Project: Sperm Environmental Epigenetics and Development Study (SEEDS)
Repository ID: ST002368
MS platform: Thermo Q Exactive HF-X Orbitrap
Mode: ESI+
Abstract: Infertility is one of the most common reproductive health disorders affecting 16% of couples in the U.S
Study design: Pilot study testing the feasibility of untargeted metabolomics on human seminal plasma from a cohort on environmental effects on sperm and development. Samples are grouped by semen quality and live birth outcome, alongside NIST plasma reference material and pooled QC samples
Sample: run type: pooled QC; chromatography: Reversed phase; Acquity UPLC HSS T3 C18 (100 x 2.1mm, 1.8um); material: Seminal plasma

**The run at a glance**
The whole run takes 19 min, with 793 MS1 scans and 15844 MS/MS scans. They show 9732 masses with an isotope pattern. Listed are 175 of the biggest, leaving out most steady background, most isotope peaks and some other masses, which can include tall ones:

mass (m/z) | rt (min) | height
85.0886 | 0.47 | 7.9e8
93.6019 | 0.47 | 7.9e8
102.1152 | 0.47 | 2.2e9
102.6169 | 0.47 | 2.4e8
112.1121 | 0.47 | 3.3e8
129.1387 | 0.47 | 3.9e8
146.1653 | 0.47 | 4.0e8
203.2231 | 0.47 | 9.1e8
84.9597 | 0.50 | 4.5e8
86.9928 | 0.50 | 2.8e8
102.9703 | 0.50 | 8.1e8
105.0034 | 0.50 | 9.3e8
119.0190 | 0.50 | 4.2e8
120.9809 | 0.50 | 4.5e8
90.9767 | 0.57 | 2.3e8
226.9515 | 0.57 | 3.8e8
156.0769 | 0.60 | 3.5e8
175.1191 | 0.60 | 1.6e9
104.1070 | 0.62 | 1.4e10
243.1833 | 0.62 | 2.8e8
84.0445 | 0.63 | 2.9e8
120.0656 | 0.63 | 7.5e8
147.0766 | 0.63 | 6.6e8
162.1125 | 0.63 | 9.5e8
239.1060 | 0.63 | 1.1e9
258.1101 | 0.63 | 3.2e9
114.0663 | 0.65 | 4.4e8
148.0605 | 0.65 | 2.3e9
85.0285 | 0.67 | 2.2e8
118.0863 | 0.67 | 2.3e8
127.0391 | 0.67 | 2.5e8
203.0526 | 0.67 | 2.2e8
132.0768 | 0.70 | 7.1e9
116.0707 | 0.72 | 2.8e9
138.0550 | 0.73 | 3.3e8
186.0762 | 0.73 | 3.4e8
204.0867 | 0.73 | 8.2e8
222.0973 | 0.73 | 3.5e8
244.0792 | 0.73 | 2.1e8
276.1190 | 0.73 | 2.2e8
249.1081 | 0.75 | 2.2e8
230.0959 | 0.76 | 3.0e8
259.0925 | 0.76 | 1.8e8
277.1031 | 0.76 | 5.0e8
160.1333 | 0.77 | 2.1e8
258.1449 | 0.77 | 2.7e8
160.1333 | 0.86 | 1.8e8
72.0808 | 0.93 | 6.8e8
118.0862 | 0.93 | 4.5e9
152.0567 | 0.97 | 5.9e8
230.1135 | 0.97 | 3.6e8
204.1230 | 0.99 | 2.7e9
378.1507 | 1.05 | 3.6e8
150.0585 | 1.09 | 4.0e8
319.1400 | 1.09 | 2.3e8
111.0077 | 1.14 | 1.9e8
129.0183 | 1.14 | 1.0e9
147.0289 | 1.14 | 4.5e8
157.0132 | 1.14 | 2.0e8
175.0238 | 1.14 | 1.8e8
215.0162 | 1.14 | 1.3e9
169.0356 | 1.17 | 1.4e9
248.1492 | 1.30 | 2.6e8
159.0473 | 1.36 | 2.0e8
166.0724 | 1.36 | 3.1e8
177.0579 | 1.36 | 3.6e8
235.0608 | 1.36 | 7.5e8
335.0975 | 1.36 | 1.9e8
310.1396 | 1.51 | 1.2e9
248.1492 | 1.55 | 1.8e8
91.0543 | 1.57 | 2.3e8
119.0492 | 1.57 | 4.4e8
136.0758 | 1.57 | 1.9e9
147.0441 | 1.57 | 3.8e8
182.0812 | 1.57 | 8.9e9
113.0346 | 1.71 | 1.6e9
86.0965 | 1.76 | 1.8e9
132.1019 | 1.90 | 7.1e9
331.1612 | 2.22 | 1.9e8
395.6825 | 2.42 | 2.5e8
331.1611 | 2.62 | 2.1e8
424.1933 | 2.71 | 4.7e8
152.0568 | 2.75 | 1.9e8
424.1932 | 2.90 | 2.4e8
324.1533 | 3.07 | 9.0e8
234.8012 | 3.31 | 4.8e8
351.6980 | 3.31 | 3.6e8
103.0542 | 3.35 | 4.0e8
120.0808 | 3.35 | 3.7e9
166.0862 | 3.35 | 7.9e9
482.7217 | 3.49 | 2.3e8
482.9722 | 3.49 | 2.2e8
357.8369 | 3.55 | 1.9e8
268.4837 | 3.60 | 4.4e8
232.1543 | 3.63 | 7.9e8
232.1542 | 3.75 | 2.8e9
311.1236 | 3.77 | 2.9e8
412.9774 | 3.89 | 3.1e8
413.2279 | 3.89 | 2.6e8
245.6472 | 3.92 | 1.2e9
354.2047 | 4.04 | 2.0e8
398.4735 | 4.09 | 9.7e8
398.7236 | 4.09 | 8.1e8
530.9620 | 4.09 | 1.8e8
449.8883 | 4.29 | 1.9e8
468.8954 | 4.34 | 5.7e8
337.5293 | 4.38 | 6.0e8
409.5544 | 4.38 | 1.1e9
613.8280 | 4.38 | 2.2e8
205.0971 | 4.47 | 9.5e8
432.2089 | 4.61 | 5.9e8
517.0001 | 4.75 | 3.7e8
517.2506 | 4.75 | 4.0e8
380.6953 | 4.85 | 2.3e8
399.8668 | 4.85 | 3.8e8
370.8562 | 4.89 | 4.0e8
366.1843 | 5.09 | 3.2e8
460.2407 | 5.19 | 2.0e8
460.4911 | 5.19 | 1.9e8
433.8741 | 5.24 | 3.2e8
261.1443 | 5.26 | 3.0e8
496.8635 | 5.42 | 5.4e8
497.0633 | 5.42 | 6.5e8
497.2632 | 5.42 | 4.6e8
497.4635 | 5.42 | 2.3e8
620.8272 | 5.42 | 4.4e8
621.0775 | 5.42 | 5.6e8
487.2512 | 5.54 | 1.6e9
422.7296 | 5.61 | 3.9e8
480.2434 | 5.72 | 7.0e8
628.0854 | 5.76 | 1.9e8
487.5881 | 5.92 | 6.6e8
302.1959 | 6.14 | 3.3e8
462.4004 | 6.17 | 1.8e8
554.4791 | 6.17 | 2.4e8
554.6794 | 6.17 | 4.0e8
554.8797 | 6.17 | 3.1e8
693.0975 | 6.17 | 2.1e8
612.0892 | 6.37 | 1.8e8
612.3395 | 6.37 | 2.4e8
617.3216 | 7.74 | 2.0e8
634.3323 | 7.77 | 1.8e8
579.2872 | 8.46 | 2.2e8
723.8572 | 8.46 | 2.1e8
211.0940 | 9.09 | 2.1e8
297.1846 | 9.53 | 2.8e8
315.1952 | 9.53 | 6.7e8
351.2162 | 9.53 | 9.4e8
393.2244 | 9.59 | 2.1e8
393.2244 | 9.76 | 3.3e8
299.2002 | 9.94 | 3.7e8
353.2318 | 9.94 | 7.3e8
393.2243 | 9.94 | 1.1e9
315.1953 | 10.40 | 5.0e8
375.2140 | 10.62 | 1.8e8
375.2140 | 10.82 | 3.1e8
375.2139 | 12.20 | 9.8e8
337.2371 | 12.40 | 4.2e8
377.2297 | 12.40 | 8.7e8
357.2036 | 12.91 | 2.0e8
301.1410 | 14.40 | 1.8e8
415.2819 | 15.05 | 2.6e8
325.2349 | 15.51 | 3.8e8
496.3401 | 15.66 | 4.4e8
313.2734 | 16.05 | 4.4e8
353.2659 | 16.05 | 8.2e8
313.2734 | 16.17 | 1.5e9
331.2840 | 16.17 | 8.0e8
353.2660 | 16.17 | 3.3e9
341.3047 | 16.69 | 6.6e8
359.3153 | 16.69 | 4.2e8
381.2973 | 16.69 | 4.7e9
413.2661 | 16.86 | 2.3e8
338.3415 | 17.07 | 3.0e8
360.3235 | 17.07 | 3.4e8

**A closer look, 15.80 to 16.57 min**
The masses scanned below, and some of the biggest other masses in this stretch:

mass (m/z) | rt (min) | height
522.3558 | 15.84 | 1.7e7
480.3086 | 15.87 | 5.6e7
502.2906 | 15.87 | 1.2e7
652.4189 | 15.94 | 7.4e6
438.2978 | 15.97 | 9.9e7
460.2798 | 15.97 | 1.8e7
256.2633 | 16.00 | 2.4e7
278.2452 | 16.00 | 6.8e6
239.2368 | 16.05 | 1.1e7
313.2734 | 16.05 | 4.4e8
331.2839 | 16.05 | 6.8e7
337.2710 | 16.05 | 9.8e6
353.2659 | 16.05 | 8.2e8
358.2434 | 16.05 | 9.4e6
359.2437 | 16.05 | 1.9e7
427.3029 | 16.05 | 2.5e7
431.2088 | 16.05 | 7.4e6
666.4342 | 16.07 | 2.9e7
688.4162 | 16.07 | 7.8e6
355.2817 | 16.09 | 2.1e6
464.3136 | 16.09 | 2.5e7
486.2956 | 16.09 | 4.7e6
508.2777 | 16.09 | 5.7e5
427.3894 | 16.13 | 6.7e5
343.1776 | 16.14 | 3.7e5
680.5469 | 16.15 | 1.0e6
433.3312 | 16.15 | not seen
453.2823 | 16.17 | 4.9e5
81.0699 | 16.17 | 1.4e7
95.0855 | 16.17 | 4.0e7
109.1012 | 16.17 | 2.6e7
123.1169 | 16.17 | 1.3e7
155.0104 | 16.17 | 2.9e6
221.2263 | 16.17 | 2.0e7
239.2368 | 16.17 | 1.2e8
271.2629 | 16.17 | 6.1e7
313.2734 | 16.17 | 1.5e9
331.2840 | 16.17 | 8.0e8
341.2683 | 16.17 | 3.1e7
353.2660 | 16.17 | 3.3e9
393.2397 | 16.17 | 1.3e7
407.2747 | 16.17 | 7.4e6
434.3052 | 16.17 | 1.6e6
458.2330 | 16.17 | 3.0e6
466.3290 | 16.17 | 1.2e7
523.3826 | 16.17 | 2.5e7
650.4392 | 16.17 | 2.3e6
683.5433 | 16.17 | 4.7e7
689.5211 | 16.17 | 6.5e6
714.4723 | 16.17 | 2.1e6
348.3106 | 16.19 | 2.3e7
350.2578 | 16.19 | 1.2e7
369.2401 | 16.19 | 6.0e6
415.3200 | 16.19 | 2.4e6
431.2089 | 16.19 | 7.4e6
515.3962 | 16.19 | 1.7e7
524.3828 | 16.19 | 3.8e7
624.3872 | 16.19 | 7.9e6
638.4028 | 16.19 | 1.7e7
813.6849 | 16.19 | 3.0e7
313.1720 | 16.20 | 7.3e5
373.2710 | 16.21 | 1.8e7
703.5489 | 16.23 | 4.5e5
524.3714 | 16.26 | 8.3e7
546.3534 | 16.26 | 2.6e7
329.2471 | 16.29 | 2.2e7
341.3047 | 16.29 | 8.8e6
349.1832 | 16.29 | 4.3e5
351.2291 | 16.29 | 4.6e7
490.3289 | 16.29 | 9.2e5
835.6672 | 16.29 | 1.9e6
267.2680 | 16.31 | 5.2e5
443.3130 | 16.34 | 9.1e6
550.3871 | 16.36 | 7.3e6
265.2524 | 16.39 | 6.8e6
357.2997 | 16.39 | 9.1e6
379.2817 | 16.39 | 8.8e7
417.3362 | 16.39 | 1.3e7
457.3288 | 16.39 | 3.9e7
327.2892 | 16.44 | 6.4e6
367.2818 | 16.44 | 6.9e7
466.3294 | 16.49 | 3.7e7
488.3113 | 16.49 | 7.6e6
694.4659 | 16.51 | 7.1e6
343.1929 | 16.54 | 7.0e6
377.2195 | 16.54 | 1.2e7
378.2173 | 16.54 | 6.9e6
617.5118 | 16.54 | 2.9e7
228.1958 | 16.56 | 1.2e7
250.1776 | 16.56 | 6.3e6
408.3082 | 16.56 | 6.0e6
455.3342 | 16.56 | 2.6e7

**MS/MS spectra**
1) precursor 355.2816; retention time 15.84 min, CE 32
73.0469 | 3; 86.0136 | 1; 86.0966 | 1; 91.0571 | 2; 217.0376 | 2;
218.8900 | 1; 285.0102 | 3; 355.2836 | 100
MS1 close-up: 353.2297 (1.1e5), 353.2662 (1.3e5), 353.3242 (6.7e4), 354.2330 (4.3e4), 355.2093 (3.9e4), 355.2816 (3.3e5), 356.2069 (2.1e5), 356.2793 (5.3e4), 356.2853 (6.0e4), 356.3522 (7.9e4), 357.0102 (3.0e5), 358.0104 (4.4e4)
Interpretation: Reads as siloxane background ion.

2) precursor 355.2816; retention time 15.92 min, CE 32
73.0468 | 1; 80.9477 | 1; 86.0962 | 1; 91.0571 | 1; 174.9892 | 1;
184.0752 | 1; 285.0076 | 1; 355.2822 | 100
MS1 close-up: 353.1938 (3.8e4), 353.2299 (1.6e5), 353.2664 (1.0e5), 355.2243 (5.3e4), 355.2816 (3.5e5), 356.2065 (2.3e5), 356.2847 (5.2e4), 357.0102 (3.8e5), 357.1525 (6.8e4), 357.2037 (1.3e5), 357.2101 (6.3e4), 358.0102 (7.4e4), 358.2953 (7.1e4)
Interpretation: Reads as siloxane background ion.

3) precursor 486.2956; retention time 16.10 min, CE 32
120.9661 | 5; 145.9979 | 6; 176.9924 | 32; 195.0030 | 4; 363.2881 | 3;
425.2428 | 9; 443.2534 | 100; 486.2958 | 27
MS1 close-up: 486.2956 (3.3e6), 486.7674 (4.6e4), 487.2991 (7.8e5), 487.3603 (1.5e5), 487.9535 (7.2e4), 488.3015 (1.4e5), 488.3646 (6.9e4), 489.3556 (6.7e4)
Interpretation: Lipid LPE O-18:2 (C23H46NO6P, [M+Na]+); chains and positions are not fixed.
Peak formulas, by exact mass:
  145.9979 C2H6NNaO3P+
  176.9924 C3H7NaO5P+
  195.0030 C3H9NaO6P+
  425.2428 C21H39NaO5P+ (loss of C2H7NO)
  443.2534 C21H41NaO6P+ (loss of C2H5N)
  486.2958 C23H46NNaO6P+ precursor

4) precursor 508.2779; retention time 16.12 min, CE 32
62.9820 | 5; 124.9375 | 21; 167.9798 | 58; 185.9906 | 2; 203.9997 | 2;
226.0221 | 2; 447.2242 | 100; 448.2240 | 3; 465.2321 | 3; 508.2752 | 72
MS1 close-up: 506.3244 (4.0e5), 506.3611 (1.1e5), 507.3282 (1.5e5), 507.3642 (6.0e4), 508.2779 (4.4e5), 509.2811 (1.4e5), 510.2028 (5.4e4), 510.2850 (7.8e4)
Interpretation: Comes out with scan 3, and together they fit one molecule, C23H46NO6P, as [M+Na]+ there and [M+2Na-H]+ here. From this scan alone: Candidate ion formulas, none certain: C27H39N3NaO5+, score 0.13. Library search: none.

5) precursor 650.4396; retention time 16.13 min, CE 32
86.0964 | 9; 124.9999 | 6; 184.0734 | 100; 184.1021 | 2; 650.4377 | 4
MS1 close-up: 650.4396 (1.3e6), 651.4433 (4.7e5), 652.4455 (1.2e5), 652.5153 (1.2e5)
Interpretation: Likely the lipid PC 25:1;O (C33H65NO9P, [M]+).
Peak formulas, by exact mass:
  86.0964 C5H12N+
  124.9999 C2H6O4P+
  184.0734 C5H15NO4P+
  650.4377 C33H65NO9P+ precursor

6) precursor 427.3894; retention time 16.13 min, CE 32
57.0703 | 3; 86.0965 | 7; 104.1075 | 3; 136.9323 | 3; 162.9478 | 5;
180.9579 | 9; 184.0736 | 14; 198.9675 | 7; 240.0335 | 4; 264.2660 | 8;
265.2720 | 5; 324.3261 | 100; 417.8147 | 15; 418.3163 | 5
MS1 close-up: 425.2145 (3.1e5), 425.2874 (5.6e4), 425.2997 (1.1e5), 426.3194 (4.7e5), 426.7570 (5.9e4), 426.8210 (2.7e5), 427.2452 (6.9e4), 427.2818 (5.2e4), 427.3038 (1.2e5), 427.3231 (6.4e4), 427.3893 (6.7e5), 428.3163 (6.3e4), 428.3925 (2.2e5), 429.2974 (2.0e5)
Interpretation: [M+H]+ of C25H50N2O3; probably carboxymethyl-dimethyl-[3-(octadecanoylamino)propyl]azanium, CCCCCCCCCCCCCCCCCC(=O)NCCC[N+](C)(C)CC(=O)[O-] or a near isomer. Class: Carboxylic acids and derivatives.
Peak formulas, by exact mass:
  86.0965 C5H12N+
  324.3261 C21H42NO+

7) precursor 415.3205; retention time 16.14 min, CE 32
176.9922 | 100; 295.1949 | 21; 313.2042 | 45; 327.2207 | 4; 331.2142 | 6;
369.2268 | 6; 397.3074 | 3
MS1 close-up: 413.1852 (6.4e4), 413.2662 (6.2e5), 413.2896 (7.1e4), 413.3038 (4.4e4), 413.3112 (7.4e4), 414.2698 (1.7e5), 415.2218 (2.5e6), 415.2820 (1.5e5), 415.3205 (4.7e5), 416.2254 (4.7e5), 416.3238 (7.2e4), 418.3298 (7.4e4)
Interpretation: Best ion formula, uncertain: C27H43O3+. Another ion of the same compound would help confirm this. The spectrum may be mixed.

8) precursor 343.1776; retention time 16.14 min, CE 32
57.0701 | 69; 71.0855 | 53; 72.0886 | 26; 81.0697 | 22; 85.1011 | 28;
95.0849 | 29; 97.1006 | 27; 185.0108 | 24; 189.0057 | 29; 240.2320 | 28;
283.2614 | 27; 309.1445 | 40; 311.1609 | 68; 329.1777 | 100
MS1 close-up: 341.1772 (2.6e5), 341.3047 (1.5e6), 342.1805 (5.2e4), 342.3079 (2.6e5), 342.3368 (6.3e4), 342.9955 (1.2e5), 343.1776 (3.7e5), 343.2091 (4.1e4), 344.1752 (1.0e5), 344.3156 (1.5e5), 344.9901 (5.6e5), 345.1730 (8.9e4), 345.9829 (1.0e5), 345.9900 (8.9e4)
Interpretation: Low-mass fragments fit 97.1006 C7H13+, 85.1011 C6H13+, 81.0697 C6H9+, 71.0855 C5H11+, 57.0701 C4H9+. Formula: undetermined. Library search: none.

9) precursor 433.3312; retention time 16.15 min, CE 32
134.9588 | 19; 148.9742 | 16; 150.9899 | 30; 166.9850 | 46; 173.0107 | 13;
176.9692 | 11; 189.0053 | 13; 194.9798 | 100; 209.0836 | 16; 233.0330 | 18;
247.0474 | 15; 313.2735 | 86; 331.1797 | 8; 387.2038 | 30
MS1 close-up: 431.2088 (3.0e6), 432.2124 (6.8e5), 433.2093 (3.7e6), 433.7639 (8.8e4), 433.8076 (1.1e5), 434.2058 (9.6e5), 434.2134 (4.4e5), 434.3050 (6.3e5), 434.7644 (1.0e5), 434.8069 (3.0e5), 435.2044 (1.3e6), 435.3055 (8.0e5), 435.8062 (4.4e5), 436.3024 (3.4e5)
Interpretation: Best ion formula, uncertain: C27H45O4+. This scan alone may not settle the call. Some main peaks are unassigned, so the spectrum may be mixed.

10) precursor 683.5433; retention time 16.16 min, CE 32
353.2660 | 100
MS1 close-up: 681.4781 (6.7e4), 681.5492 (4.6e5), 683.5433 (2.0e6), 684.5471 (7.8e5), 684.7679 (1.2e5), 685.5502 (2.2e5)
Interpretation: Best ion formula, uncertain: C38H76NaO8+. This scan alone may not settle the call.
Peak formulas, by exact mass:
  353.2660 C19H38NaO4+

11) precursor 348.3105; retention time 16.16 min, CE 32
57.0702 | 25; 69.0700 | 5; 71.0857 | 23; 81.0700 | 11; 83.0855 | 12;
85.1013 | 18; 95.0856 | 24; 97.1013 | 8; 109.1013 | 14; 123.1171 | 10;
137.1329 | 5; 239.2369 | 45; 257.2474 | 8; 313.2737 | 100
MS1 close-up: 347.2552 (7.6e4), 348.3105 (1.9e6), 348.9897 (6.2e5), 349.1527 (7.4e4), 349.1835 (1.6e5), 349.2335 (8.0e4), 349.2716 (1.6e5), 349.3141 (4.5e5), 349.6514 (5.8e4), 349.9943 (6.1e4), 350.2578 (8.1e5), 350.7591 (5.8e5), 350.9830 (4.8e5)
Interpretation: Tentative: MG 16:0 (C19H38O4, [M+NH4]+). (monoacylglycerol).
Peak formulas, by exact mass:
  71.0857 C5H11+
  81.0700 C6H9+
  83.0855 C6H11+
  85.1013 C6H13+
  95.0856 C7H11+
  97.1013 C7H13+
  109.1013 C8H13+
  123.1171 C9H15+
  137.1329 C10H17+
  239.2369 C16H31O+
  257.2474 C16H33O2+ (loss of C3H9NO2)
  313.2737 C19H37O3+ (loss of H2O + NH3)

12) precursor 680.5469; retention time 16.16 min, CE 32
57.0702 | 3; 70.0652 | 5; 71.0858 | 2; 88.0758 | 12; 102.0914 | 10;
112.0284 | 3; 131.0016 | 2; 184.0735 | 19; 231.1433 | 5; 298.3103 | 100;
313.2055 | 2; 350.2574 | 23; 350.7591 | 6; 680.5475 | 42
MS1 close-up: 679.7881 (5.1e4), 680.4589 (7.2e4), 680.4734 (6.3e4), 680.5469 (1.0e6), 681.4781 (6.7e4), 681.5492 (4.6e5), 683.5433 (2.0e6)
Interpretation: Low-mass fragments fit 102.0914 C5H12NO+, 88.0758 C4H10NO+, 70.0652 C4H8N+. Formula: undetermined. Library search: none.

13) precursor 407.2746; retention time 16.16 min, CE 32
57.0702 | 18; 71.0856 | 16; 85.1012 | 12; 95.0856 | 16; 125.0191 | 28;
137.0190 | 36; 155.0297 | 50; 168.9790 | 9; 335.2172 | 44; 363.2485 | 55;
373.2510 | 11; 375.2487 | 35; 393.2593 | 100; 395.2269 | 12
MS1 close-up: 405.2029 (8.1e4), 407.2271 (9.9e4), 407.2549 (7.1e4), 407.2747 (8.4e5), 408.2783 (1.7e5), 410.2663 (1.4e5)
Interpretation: Losses from the precursor: CH4O to 375.2487. Low-mass fragments fit 95.0856 C7H11+, 85.1012 C6H13+, 71.0856 C5H11+, 57.0702 C4H9+. Formula: undetermined. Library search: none.

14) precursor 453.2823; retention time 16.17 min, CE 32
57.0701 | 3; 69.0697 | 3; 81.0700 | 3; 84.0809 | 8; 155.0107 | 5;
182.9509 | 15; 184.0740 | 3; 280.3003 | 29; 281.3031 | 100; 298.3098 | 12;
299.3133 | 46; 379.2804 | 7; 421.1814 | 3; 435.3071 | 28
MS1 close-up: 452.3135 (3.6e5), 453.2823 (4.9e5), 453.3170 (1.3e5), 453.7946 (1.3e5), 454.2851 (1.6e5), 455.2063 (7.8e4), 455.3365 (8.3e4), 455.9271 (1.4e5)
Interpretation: Best ion formula, uncertain: C23H42NaO7+. Another ion of the same compound would help confirm this. Some main peaks are unassigned, so the spectrum may be mixed.

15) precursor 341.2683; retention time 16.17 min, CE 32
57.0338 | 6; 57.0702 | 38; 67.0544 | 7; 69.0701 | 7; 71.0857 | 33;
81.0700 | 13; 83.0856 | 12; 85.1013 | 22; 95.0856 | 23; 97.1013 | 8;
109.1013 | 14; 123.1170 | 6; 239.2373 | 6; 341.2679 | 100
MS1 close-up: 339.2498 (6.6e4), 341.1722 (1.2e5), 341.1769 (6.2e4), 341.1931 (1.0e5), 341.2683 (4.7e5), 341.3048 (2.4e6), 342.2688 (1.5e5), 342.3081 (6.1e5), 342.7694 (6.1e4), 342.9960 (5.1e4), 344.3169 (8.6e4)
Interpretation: Best ion formula, uncertain: C20H37O4+. The call may need more than this one scan. The spectrum may be mixed.
Peak formulas, by exact mass:
  57.0338 C3H5O+
  57.0702 C4H9+
  67.0544 C5H7+
  69.0701 C5H9+
  71.0857 C5H11+
  81.0700 C6H9+
  83.0856 C6H11+
  85.1013 C6H13+
  95.0856 C7H11+
  97.1013 C7H13+
  109.1013 C8H13+
  123.1170 C9H15+
  239.2373 C16H31O+
  341.2679 C20H37O4+ precursor

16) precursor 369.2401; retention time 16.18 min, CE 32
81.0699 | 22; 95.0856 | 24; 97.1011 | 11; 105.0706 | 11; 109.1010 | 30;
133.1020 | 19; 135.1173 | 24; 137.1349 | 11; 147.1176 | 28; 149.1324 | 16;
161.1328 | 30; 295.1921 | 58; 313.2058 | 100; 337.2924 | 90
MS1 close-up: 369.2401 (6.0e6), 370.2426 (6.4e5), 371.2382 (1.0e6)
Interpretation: Comes out with scan 11, and the two masses fit one molecule, C19H38O4, as [M+NH4]+ there and [M+K]+ here. Going by this scan only: The ion is C22H34NaO3+. This scan alone may not settle the call.

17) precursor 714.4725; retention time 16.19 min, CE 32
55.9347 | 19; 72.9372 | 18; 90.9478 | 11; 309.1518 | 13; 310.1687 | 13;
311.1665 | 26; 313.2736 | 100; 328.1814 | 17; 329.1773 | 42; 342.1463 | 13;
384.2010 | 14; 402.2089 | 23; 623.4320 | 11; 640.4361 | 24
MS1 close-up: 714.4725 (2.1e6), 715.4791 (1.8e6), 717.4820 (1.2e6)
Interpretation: Formula: undetermined. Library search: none.

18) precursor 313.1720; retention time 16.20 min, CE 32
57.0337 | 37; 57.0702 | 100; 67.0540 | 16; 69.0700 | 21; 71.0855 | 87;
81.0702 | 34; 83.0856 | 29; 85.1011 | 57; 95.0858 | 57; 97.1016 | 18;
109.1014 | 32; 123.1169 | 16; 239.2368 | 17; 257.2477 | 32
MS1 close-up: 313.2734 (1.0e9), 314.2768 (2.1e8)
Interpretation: Low-mass fragments fit 123.1169 C9H15+, 109.1014 C8H13+, 97.1016 C7H13+, 95.0858 C7H11+, 85.1011 C6H13+, 83.0856 C6H11+, 81.0702 C6H9+, 71.0855 C5H11+, 69.0700 C5H9+, 67.0540 C5H7+, 57.0702 C4H9+, 57.0337 C3H5O+. Candidate ion formulas, none certain: C21H26Cl+, score 0.20. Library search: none. The spectrum may be mixed.

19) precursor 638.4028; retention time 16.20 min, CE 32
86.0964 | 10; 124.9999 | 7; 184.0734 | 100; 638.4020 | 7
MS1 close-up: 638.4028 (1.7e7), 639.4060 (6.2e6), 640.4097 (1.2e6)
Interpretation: A weak lead: PC 23:1;O2, C31H60NO10P, [M+H]+.
Peak formulas, by exact mass:
  86.0964 C5H12N+
  124.9999 C2H6O4P+
  184.0734 C5H15NO4P+
  638.4020 C31H61NO10P+ precursor

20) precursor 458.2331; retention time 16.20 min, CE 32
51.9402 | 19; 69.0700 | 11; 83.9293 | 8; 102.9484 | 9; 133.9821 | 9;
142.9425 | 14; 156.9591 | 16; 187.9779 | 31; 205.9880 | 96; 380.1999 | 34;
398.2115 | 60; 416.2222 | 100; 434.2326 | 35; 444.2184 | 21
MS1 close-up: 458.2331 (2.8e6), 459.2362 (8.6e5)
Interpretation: Losses from the precursor: C2H2O to 416.2222, C2H4O2 to 398.2115. Low-mass fragments fit 69.0700 C5H9+. Formula: undetermined. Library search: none.

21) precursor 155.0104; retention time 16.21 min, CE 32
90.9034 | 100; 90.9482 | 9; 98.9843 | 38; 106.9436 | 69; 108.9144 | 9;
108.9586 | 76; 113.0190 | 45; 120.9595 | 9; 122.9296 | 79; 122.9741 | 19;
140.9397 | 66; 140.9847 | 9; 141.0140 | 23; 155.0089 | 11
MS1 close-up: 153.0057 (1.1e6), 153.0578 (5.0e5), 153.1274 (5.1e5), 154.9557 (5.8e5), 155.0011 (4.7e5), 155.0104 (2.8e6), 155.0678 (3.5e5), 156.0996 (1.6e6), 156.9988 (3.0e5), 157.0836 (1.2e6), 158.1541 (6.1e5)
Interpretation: Best ion formula, uncertain: C3H8O5P+. The call may need more than this one scan. Some main peaks are unassigned, so the spectrum may be mixed.

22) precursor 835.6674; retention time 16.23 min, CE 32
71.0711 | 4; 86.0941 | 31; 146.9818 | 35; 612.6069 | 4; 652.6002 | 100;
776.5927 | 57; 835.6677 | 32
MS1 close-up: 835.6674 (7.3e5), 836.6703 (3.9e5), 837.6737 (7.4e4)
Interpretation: Lipid SM 42:2;O2 (C47H93N2O6P, [M+Na]+); chains and positions are not fixed.
Peak formulas, by exact mass:
  146.9818 C2H5NaO4P+
  652.6002 C42H79NNaO2+
  776.5927 C44H84NNaO6P+ (loss of C3H9N)
  835.6677 C47H93N2NaO6P+ precursor

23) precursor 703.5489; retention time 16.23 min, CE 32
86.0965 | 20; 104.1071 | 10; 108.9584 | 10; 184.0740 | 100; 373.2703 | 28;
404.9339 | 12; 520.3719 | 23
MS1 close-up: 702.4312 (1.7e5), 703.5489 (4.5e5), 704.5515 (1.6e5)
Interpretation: Low-mass fragments fit 104.1071 C5H14NO+, 86.0965 C5H12N+. Formula: undetermined. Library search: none.

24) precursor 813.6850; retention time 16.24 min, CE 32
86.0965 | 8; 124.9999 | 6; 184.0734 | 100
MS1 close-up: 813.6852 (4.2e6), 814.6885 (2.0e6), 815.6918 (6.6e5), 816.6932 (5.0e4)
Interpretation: Lipid SM 42:2;O2 (C47H93N2O6P, [M+H]+); chains and positions are not fixed.
Peak formulas, by exact mass:
  86.0965 C5H12N+
  124.9999 C2H6O4P+
  184.0734 C5H15NO4P+

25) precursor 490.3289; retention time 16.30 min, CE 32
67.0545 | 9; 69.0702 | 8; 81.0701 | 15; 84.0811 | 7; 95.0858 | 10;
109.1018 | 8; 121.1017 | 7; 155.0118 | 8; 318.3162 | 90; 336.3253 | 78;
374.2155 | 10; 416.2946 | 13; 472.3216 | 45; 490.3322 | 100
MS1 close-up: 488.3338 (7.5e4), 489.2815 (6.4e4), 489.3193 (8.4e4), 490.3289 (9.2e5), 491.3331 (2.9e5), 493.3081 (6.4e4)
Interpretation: Likely the lipid LPE O-20:3 (C25H48NO6P, [M+H]+).
Peak formulas, by exact mass:
  67.0545 C5H7+
  69.0702 C5H9+
  81.0701 C6H9+
  84.0811 C5H10N+
  95.0858 C7H11+
  109.1018 C8H13+
  121.1017 C9H13+
  318.3162 C22H40N+
  336.3253 C22H42NO+
  490.3322 C25H49NO6P+ precursor

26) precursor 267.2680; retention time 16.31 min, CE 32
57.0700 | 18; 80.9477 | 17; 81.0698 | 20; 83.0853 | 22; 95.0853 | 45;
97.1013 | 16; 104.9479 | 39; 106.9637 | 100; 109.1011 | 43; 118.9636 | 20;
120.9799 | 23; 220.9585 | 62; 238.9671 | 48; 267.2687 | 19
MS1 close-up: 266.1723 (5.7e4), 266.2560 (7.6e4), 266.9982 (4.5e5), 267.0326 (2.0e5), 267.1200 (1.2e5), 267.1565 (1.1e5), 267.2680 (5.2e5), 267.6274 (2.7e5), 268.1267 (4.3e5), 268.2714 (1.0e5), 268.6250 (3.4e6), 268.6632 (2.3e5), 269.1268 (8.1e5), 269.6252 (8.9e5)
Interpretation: Best ion formula, uncertain: C18H35O+. Some main peaks are unassigned, so the spectrum may be mixed. The spectrum may be mixed.

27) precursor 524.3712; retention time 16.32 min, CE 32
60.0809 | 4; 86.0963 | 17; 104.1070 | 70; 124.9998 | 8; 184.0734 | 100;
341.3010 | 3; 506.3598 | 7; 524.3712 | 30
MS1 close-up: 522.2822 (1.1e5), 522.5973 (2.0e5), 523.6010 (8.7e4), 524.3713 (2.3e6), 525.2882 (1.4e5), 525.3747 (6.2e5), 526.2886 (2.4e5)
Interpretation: Fragments are those of a lysophosphatidylcholine. Mass fits LPC 18:0, C26H54NO7P, as [M+H]+.
Peak formulas, by exact mass:
  86.0963 C5H12N+
  104.1070 C5H14NO+
  124.9998 C2H6O4P+
  184.0734 C5H15NO4P+
  506.3598 C26H53NO6P+ (loss of H2O)
  524.3712 C26H55NO7P+ precursor

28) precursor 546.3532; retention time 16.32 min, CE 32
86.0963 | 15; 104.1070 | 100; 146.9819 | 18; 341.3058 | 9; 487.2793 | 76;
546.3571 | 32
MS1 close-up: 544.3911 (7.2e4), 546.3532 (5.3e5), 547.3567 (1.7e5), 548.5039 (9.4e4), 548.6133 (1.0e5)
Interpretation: Elutes with scan 27, and together they fit one molecule, C26H54NO7P, as [M+H]+ there and [M+Na]+ here. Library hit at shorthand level: LPC 18:0 | C26H54NO7P | [M+Na]+. Branching and the place of the chain on the backbone are not determined. Belongs to lysophosphatidylcholine.
Peak formulas, by exact mass:
  86.0963 C5H12N+
  104.1070 C5H14NO+
  146.9819 C2H5NaO4P+
  341.3058 C21H41O3+
  487.2793 C23H45NaO7P+ (loss of C3H9N)
  546.3571 C26H54NNaO7P+ precursor

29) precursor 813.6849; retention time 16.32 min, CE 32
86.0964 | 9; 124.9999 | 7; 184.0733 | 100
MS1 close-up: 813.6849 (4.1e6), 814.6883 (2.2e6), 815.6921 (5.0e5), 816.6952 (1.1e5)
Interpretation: SM 42:2;O2, C47H93N2O6P, [M+H]+; sphingomyelin by its class-specific fragments. Only the total of carbons and double bonds is known.
Peak formulas, by exact mass:
  86.0964 C5H12N+
  124.9999 C2H6O4P+
  184.0733 C5H15NO4P+

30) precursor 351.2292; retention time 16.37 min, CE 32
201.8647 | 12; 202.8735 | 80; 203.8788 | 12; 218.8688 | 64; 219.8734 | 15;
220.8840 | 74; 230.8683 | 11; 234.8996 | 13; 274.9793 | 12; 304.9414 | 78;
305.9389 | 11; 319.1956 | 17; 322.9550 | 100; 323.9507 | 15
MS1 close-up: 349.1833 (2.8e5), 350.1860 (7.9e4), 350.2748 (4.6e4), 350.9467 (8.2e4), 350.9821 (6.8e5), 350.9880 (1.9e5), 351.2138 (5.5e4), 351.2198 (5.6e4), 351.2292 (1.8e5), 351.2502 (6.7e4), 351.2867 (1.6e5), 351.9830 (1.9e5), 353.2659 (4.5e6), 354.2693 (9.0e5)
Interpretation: The ion is C22H32NaO2+. Another ion of the same compound would help confirm this. Some main peaks are unassigned, so the spectrum may be mixed. The spectrum may be mixed.

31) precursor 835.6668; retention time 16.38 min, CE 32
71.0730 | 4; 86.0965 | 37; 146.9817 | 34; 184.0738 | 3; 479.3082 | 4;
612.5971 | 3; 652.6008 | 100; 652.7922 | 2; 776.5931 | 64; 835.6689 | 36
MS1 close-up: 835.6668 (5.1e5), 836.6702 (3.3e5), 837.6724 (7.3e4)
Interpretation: Lipid SM 42:2;O2 (C47H93N2O6P, [M+Na]+); chains and positions are not fixed.
Peak formulas, by exact mass:
  86.0965 C5H12N+
  146.9817 C2H5NaO4P+
  776.5931 C44H84NNaO6P+ (loss of C3H9N)
  835.6689 C47H93N2NaO6P+ precursor

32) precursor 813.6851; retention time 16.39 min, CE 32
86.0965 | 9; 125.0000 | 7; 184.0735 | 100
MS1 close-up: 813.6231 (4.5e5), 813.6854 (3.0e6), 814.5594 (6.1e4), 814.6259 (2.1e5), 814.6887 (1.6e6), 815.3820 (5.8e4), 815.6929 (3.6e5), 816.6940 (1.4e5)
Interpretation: SM 42:2;O2, C47H93N2O6P, [M+H]+; sphingomyelin by its class-specific fragments.
Peak formulas, by exact mass:
  86.0965 C5H12N+
  125.0000 C2H6O4P+
  184.0735 C5H15NO4P+

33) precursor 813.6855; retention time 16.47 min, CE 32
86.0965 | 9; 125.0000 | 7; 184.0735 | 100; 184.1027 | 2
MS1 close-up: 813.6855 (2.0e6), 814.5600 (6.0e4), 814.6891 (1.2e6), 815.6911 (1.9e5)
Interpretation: Lipid: SM 42:2;O2 (C47H93N2O6P, [M+H]+).
Peak formulas, by exact mass:
  86.0965 C5H12N+
  125.0000 C2H6O4P+
  184.0735 C5H15NO4P+

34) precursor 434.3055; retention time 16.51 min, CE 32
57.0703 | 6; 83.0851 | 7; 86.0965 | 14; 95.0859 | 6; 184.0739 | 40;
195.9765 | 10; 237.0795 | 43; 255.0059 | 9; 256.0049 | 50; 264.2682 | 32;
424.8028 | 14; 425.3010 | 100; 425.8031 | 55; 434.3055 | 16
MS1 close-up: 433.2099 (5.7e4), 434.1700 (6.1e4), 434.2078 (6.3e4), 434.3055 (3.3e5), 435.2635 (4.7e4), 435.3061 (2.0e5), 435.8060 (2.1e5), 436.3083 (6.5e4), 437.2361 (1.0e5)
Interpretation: Low-mass fragments fit 95.0859 C7H11+, 86.0965 C5H12N+, 83.0851 C6H11+, 57.0703 C4H9+. Formula: undetermined. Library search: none.

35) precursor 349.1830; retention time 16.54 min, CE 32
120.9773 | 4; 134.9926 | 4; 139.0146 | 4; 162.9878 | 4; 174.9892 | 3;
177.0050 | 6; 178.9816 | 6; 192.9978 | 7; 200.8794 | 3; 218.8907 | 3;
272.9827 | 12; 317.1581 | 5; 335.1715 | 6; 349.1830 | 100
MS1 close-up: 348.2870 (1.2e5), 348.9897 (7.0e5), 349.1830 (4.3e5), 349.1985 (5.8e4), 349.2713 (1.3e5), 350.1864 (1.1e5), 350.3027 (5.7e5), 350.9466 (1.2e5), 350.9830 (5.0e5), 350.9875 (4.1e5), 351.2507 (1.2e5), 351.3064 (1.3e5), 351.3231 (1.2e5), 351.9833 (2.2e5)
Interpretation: Losses from the precursor: CH4O to 317.1581. Formula: undetermined. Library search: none. The spectrum may be mixed.

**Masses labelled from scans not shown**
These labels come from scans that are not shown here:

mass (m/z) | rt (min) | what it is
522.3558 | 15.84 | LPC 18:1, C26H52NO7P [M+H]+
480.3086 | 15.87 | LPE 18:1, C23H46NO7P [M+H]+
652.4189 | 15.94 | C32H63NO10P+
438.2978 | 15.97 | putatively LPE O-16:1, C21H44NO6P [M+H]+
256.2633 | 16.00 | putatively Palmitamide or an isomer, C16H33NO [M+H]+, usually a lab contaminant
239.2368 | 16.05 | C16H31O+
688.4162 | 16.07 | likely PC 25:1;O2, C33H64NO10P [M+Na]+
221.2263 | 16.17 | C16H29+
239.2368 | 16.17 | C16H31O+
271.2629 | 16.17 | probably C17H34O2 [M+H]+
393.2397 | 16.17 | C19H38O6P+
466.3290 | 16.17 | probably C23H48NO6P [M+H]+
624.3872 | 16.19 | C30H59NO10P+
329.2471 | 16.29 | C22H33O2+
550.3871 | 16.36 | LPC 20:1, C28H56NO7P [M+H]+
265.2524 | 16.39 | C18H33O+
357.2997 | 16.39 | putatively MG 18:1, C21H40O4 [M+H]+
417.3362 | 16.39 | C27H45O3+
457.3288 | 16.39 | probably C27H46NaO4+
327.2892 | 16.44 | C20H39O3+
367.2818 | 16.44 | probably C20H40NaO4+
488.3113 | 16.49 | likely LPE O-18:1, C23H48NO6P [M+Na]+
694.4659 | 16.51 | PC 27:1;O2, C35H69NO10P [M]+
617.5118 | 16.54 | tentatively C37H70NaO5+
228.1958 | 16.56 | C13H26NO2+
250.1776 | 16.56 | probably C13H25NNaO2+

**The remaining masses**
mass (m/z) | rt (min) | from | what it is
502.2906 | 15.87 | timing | probably [M+Na]+ of the molecule that gives 480.3086 (LPE 18:1)
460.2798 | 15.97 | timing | probably [M+Na]+ of the molecule that gives 438.2978 (putatively LPE O-16:1)
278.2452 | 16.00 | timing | probably [M+Na]+ of the molecule that gives 256.2633 (putatively Palmitamide or an isomer), usually a lab contaminant
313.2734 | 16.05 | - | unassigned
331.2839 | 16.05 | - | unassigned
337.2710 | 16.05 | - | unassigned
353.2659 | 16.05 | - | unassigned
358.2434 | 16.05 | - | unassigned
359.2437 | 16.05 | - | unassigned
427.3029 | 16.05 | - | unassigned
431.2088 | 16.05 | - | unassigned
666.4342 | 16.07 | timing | probably [M+H]+ of the molecule that gives 688.4162 (likely PC 25:1;O2)
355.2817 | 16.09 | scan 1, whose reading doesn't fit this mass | unassigned
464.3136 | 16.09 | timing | probably [M+H]+ of the molecule that gives 486.2956 (LPE O-18:2)
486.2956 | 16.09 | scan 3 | LPE O-18:2, C23H46NO6P [M+Na]+
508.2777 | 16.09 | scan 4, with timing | probably [M+2Na-H]+ of the molecule that gives 486.2956 (LPE O-18:2)
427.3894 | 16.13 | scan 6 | likely carboxymethyl-dimethyl-[3-(octadecanoylamino)propyl]azanium or an isomer, C25H50N2O3 [M+H]+, usually a lab contaminant
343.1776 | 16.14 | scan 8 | unassigned
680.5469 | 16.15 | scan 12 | unassigned
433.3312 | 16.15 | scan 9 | tentatively C27H45O4+ (the spectrum may be mixed) (not in the survey scan, so doubtful)
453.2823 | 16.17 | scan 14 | tentatively C23H42NaO7+ (the spectrum may be mixed)
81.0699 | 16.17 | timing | probably an in-source fragment of the molecule that gives 348.3106 (tentatively MG 16:0 or an isomer)
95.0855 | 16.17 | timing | probably an in-source fragment of the molecule that gives 348.3106 (tentatively MG 16:0 or an isomer)
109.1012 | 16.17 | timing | probably an in-source fragment of the molecule that gives 348.3106 (tentatively MG 16:0 or an isomer)
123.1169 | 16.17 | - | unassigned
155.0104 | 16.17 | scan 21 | tentatively C3H8O5P+ (the spectrum may be mixed)
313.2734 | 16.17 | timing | probably [M+H-H2O]+ of the molecule that gives 348.3106 (tentatively MG 16:0 or an isomer)
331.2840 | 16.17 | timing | probably [M+H]+ of the molecule that gives 348.3106 (tentatively MG 16:0 or an isomer)
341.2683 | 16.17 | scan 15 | tentatively C20H37O4+ (the spectrum may be mixed)
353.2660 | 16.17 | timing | probably [M+Na]+ of the molecule that gives 348.3106 (tentatively MG 16:0 or an isomer)
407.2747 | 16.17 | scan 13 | unassigned
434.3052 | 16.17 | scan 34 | unassigned
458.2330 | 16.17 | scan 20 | unassigned
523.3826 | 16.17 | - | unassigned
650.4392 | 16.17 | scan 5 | likely PC 25:1;O, C33H65NO9P [M]+
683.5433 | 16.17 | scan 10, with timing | probably [2M+Na]+ of the molecule that gives 348.3106 (tentatively MG 16:0 or an isomer)
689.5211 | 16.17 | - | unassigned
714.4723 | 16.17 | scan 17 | unassigned
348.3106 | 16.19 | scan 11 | tentatively MG 16:0 or an isomer, C19H38O4 [M+NH4]+
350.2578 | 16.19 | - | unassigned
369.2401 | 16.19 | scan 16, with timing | probably C22H34NaO3+, though it may just be [M+K]+ of the molecule that gives 348.3106 (tentatively MG 16:0 or an isomer)
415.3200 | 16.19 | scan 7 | tentatively C27H43O3+ (the spectrum may be mixed)
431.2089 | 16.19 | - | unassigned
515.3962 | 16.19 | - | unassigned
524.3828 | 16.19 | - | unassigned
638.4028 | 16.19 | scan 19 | tentatively PC 23:1;O2, C31H60NO10P [M+H]+
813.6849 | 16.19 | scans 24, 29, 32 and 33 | SM 42:2;O2, C47H93N2O6P [M+H]+
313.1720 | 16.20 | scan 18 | unassigned
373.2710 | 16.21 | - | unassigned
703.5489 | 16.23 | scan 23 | unassigned
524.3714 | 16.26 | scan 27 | LPC 18:0, C26H54NO7P [M+H]+
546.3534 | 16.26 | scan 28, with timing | probably [M+Na]+ of the molecule that gives 524.3714 (LPC 18:0)
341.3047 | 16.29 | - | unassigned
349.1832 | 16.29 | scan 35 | unassigned
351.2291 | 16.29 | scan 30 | probably C22H32NaO2+ (the spectrum may be mixed)
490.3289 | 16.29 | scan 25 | likely LPE O-20:3, C25H48NO6P [M+H]+
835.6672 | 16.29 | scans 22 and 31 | SM 42:2;O2, C47H93N2O6P [M+Na]+
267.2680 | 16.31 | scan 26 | tentatively C18H35O+ (the spectrum may be mixed)
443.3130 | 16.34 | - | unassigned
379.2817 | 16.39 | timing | probably [M+Na]+ of the molecule that gives 357.2997 (putatively MG 18:1)
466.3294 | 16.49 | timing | probably [M+H]+ of the molecule that gives 488.3113 (likely LPE O-18:1)
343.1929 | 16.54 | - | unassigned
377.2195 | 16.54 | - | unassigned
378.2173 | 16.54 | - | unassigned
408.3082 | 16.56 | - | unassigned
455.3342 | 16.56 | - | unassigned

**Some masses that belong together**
- At 15.87 min, 2 masses probably come from one molecule, LPE 18:1 (C23H46NO7P): 480.3086 [M+H]+ and 502.2906 [M+Na]+.
- At 15.97 min, 2 masses probably come from one molecule, putatively LPE O-16:1 (C21H44NO6P): 438.2978 [M+H]+ and 460.2798 [M+Na]+.
- At 16.00 min, 2 masses probably come from one molecule, putatively Palmitamide or an isomer (C16H33NO), usually a lab contaminant: 256.2633 [M+H]+ and 278.2452 [M+Na]+.
- At 16.07 min, 2 masses probably come from one molecule, likely PC 25:1;O2 (C33H64NO10P): 688.4162 [M+Na]+ and 666.4342 [M+H]+.
- At 16.09 min, 3 masses probably come from one molecule, LPE O-18:2 (C23H46NO6P): 486.2956 [M+Na]+, 464.3136 [M+H]+ and 508.2777 [M+2Na-H]+.
- At 16.19 min, 8 masses probably come from one molecule, tentatively MG 16:0 or an isomer (C19H38O4): 348.3106 [M+NH4]+, 331.2840 [M+H]+, 353.2660 [M+Na]+, 313.2734 [M+H-H2O]+, 683.5433 [2M+Na]+, 81.0699 fragment, 95.0855 fragment and 109.1012 fragment.
- At 16.26 min, 2 masses probably come from one molecule, LPC 18:0 (C26H54NO7P): 524.3714 [M+H]+ and 546.3534 [M+Na]+.
- At 16.39 min, 2 masses probably come from one molecule, putatively MG 18:1 (C21H40O4): 357.2997 [M+H]+ and 379.2817 [M+Na]+.
- At 16.49 min, 2 masses probably come from one molecule, likely LPE O-18:1 (C23H48NO6P): 488.3113 [M+Na]+ and 466.3294 [M+H]+.